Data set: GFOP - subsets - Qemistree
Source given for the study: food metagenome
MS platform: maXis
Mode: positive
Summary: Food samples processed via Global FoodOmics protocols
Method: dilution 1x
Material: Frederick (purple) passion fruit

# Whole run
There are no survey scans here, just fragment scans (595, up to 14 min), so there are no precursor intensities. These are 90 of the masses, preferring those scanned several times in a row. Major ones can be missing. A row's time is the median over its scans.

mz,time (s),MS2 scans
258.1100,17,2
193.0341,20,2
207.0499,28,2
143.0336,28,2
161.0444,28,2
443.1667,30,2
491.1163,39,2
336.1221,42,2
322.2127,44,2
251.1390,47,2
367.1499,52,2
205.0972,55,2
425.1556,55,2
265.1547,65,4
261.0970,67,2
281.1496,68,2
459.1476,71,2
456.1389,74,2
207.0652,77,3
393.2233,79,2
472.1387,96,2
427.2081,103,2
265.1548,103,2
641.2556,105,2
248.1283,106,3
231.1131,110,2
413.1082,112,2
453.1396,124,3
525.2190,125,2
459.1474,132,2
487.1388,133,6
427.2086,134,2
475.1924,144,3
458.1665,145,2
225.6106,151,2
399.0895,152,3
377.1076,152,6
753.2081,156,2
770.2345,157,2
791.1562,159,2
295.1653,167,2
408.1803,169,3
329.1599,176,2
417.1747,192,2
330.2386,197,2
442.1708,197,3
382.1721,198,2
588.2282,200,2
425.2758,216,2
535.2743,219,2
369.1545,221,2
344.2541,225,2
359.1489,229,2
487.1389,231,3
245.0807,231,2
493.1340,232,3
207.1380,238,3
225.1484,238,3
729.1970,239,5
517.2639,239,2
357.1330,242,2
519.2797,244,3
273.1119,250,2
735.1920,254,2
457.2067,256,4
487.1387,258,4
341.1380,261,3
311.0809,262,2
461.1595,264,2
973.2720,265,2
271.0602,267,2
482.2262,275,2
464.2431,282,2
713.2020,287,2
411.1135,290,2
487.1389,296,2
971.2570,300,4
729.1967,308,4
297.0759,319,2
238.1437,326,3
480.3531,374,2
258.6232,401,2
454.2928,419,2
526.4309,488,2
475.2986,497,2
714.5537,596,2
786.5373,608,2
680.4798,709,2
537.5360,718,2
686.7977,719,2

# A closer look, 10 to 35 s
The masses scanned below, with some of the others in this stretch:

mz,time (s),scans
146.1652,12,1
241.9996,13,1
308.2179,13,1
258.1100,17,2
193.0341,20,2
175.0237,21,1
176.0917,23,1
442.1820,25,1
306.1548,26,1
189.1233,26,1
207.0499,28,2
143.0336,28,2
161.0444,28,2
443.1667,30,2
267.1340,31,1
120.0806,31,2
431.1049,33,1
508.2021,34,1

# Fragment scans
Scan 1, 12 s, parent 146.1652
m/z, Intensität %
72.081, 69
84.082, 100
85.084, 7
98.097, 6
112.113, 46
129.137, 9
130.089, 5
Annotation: Best structure, with high confidence: spermidine, NCCCCNCCCN (C7H19N3, [M+H]+). Much of the strong signal is not assigned to this ion.

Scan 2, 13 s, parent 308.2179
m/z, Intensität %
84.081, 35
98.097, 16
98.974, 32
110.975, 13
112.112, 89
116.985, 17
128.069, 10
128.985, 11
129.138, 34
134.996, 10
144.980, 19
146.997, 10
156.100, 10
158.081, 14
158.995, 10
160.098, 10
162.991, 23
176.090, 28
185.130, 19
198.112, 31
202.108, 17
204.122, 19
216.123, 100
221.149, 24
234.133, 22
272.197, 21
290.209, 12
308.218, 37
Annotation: Ion C13H30N3O5+, likely [M+H]+ of C13H29N3O5; structure open.
Structure candidates for C13H29N3O5 [M+H]+, most likely first:
- NCCCNCCCCNCC(=O)C(O)C(O)C(O)CO (in silico) (17%)
- other (83%)
Annotated peaks:
- 84.081 C5H10N+
- 98.097 C6H12N+
- 112.112 C7H14N+
- 129.138 C7H17N2+
- 158.081 C7H12NO3+
- 198.112 C10H16NO3+
- 216.123 C10H18NO4+
- 221.149 C9H21N2O4+
- 234.133 C10H20NO5+
- 272.197 C13H26N3O3+
- 308.218 C13H30N3O5+ precursor

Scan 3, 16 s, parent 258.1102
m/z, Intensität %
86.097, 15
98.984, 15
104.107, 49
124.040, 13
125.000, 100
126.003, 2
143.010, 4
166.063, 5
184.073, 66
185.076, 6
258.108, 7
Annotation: Putatively Glycero-3-phosphocholine (C8H20NO6P, [M+H]+): C(O)(CO)COP(=O)([O-])OCC[N+](C)(C)C. Compound class: Lipids and lipid-like molecules / Glycerophospholipids.
Annotated peaks:
- 86.097 C5H12N+
- 98.984 H4O4P+
- 104.107 C5H14NO+ choline
- 125.000 C2H6O4P+
- 166.063 C5H13NO3P+ (piece *P(=O)([O-])OCC[N+](C)(C)C)
- 184.073 C5H15NO4P+ phosphocholine head group
- 258.108 C8H21NO6P+ precursor

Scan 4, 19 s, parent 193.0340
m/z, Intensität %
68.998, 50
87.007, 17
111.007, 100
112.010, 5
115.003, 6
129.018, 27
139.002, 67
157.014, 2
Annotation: Neutral formula C6H8O7 ([M+H]+); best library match Citric acid, SMILES C(=O)(O)CC(O)(CC(=O)O)C(=O)O.
Annotated peaks:
- 68.998 C3HO2+
- 87.007 C3H3O3+
- 111.007 C5H3O3+
- 115.003 C4H3O4+
- 129.018 C5H5O4+

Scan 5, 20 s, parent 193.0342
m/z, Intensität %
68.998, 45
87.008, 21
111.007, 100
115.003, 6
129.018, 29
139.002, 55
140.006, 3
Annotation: [M+H]+ of Citric acid (C6H8O7); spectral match. O=C(O)CC(O)(CC(=O)O)C(=O)O. Belongs to Organic acids and derivatives / Carboxylic acids and derivatives.
Annotated peaks:
- 68.998 C3HO2+
- 87.008 C3H3O3+
- 111.007 C5H3O3+
- 115.003 C4H3O4+
- 129.018 C5H5O4+

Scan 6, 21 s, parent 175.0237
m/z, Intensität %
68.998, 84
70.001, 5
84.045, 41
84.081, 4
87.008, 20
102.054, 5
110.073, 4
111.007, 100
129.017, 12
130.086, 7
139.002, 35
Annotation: Elutes with scan 4, and the two masses fit one molecule, C6H8O7, as [M+H]+ there and [M+H-H2O]+ here. That would make the ion C6H7O6+.
Annotated peaks:
- 68.998 C3HO2+
- 87.008 C3H3O3+
- 111.007 C5H3O3+

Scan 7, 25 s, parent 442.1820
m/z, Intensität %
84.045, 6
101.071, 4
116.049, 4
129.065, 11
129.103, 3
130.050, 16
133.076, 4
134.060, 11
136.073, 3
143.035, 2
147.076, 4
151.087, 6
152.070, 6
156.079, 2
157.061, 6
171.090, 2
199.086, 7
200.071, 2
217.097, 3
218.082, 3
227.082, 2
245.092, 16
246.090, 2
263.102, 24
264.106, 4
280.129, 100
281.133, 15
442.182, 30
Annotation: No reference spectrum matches. No confident formula. Mass differences fit C6H10O5 to 280.129. Fragments with one fitting formula: 157.061 C6H9N2O3+, 152.070 C8H10NO2+, 130.050 C5H8NO3+, 84.045 C4H6NO+.

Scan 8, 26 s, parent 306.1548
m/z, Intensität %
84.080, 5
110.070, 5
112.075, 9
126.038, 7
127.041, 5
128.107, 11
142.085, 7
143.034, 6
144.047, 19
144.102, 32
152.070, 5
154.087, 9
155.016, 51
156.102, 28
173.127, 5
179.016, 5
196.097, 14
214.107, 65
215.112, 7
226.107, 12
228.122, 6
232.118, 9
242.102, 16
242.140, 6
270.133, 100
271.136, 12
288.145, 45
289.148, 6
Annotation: Ion C13H24NO7+, likely [M+H]+ of C13H23NO7; structure open. Class: Carboxylic acids and derivatives.
Structure candidates for C13H23NO7 [M+H]+, most likely first:
- CCOC(=O)C1CCCN1CC(=O)C(O)C(O)C(O)CO (in silico) (15%)
- CCOC(=O)C1CCCN1CC1(O)OC(CO)C(O)C1O (in silico) (3%)
- CCOC(=O)C1CCCN1CC1(O)OCC(O)C(O)C1O (in silico) (3%)
- other (79%)
Annotated peaks:
- 84.080 C5H10N+
- 112.075 C6H10NO+
- 128.107 C7H14NO+
- 142.085 C7H12NO2+
- 143.034 C6H7O4+
- 144.102 C7H14NO2+
- 152.070 C8H10NO2+
- 154.087 C8H12NO2+
- 156.102 C8H14NO2+
- 196.097 C10H14NO3+
- 214.107 C10H16NO4+
- 226.107 C11H16NO4+
- 228.122 C11H18NO4+
- 232.118 C10H18NO5+
- 242.102 C11H16NO5+
- 270.133 C13H20NO5+
- 288.145 C13H22NO6+

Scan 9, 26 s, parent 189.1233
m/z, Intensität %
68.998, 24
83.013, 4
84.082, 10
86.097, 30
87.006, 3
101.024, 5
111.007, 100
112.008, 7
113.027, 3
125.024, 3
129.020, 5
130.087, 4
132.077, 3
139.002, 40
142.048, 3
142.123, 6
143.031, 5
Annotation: Ion C8H17N2O3+, likely [M+H]+ of C8H16N2O3; structure open. Much of the strong signal is not assigned to this ion.

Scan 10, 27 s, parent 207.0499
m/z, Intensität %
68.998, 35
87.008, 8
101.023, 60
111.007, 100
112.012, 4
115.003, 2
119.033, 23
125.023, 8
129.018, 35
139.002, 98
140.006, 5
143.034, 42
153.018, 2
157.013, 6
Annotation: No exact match. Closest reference: Citric acid, O=C(O)CC(O)(CC(=O)O)C(=O)O ([M+H]+ 193.0343), shifted by +14.0157 (+CH2). Formula C7H10O7, [M+H]+. The formula is firmer than the structure.
Annotated peaks:
- 68.998 C3HO2+
- 87.008 C3H3O3+
- 101.023 C4H5O3+
- 111.007 C5H3O3+
- 115.003 C4H3O4+
- 125.023 C6H5O3+
- 129.018 C5H5O4+
- 143.034 C6H7O4+
- 153.018 C7H5O4+
- 157.013 C6H5O5+

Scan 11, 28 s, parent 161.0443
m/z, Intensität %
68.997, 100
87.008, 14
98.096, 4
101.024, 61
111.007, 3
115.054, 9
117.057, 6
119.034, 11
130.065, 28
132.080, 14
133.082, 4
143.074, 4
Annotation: Ion C6H9O5+, likely [M+H]+ of C6H8O5; structure open.
Structure candidates for C6H8O5 [M+H]+, most likely first:
- Dimethyl 2-oxosuccinate, COC(=O)CC(=O)C(=O)OC (17%)
- 5-methoxy-3,5-dioxopentanoic acid, COC(=O)CC(=O)CC(=O)O (5%)
- 3-O-acetyl 1-O-methyl propanedioate, COC(=O)CC(=O)OC(C)=O (4%)
- other (74%)
Annotated peaks:
- 68.997 C3HO2+
- 87.008 C3H3O3+
- 101.024 C4H5O3+
- 119.034 C4H7O4+

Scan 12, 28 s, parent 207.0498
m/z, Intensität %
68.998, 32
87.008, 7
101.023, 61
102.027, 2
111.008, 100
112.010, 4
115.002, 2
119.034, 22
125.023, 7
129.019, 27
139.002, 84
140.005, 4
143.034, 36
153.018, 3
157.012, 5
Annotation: Ion C7H11O7+, likely [M+H]+ of C7H10O7; structure open. Class: Carboxylic acids and derivatives.
Structure candidates for C7H10O7 [M+H]+, most likely first:
- 2-hydroxy-2-(2-methoxy-2-oxoethyl)butanedioic acid, COC(=O)CC(O)(CC(=O)O)C(=O)O (37%)
- 3-Hydroxy-3-(methoxycarbonyl)pentanedioic acid, COC(=O)C(O)(CC(=O)O)CC(=O)O (6%)
- other (57%)
Annotated peaks:
- 68.998 C3HO2+
- 87.008 C3H3O3+
- 101.023 C4H5O3+
- 111.008 C5H3O3+
- 119.034 C4H7O4+
- 125.023 C6H5O3+
- 129.019 C5H5O4+
- 143.034 C6H7O4+
- 157.012 C6H5O5+

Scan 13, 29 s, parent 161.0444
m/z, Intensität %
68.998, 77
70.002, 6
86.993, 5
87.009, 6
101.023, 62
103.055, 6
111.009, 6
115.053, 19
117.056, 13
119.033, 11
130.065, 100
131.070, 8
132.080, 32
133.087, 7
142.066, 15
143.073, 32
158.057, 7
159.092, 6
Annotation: Tentative composition C6H9O5+. May be an in-source fragment.

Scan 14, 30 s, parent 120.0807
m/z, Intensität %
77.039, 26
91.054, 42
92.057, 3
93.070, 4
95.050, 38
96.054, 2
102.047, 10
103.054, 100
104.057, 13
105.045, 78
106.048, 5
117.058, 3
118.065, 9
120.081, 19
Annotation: The ion is C8H10N+.
Annotated peaks:
- 77.039 C6H5+
- 91.054 C7H7+
- 93.070 C7H9+
- 103.054 C8H7+
- 120.081 C8H10N+ precursor

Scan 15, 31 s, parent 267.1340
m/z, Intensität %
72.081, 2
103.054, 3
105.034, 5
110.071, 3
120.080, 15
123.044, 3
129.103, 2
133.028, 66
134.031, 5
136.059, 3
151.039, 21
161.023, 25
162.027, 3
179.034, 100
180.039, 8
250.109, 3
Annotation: Ion C13H19N2O4+, likely [M+H]+ of C13H18N2O4; structure open.
Structure candidates for C13H18N2O4 [M+H]+, most likely first:
- NCCCCNC(=O)C=Cc1cc(O)c(O)c(O)c1 (in silico) (11%)
- other (89%)
Annotated peaks:
- 105.034 C7H5O+
- 120.080 C8H10N+
- 133.028 C8H5O2+
- 151.039 C8H7O3+
- 179.034 C9H7O4+

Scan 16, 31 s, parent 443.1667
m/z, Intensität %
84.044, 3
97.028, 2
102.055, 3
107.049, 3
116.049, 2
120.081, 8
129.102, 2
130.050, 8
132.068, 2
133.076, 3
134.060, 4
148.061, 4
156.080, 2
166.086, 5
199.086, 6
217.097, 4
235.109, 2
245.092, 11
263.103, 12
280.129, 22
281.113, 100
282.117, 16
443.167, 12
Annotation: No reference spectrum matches. No confident formula. Mass differences fit C6H10O5 to 281.113, C6H12O6 to 263.103. Fragments with one fitting formula: 166.086 C9H12NO2+, 130.050 C5H8NO3+, 120.081 C8H10N+.

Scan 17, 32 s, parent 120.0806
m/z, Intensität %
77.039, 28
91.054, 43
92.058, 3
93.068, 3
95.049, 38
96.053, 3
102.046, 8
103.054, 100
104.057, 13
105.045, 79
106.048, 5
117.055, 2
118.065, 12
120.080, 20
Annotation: The ion is C8H10N+.
Annotated peaks:
- 77.039 C6H5+
- 91.054 C7H7+
- 103.054 C8H7+
- 120.080 C8H10N+ precursor

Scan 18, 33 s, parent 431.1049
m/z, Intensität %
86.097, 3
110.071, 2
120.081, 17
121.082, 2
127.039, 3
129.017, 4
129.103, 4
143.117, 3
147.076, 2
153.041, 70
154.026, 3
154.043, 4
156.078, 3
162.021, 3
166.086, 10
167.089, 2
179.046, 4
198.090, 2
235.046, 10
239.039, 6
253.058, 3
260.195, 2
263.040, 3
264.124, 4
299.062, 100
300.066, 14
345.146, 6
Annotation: Reads as siloxane background ion.

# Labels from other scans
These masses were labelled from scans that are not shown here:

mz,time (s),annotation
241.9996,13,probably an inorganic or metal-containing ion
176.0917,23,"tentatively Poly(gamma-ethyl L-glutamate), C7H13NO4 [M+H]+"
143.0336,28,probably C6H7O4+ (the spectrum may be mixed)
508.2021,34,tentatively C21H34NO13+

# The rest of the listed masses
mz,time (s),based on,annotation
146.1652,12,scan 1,"likely spermidine, C7H19N3 [M+H]+ (the spectrum may be mixed)"
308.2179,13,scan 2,probably C13H29N3O5 [M+H]+
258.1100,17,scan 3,"putatively Glycero-3-phosphocholine, C8H20NO6P [M+H]+"
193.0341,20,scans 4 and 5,"putatively Citric acid, C6H8O7 [M+H]+"
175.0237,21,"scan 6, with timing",probably [M+H-H2O]+ of the molecule that gives 193.0341 (putatively Citric acid)
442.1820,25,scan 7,unknown
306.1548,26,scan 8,probably C13H23NO7 [M+H]+
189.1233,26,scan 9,probably C8H16N2O3 [M+H]+ (the spectrum may be mixed)
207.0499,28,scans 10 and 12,probably C7H10O7 [M+H]+
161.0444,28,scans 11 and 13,probably C6H8O5 [M+H]+
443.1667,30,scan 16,unknown
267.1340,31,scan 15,probably C13H18N2O4 [M+H]+
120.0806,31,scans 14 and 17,C8H10N+
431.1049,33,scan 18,probably a siloxane background ion

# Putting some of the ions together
- At 20 s, 2 masses probably come from one molecule, putatively Citric acid (C6H8O7): 193.0341 [M+H]+ and 175.0237 [M+H-H2O]+.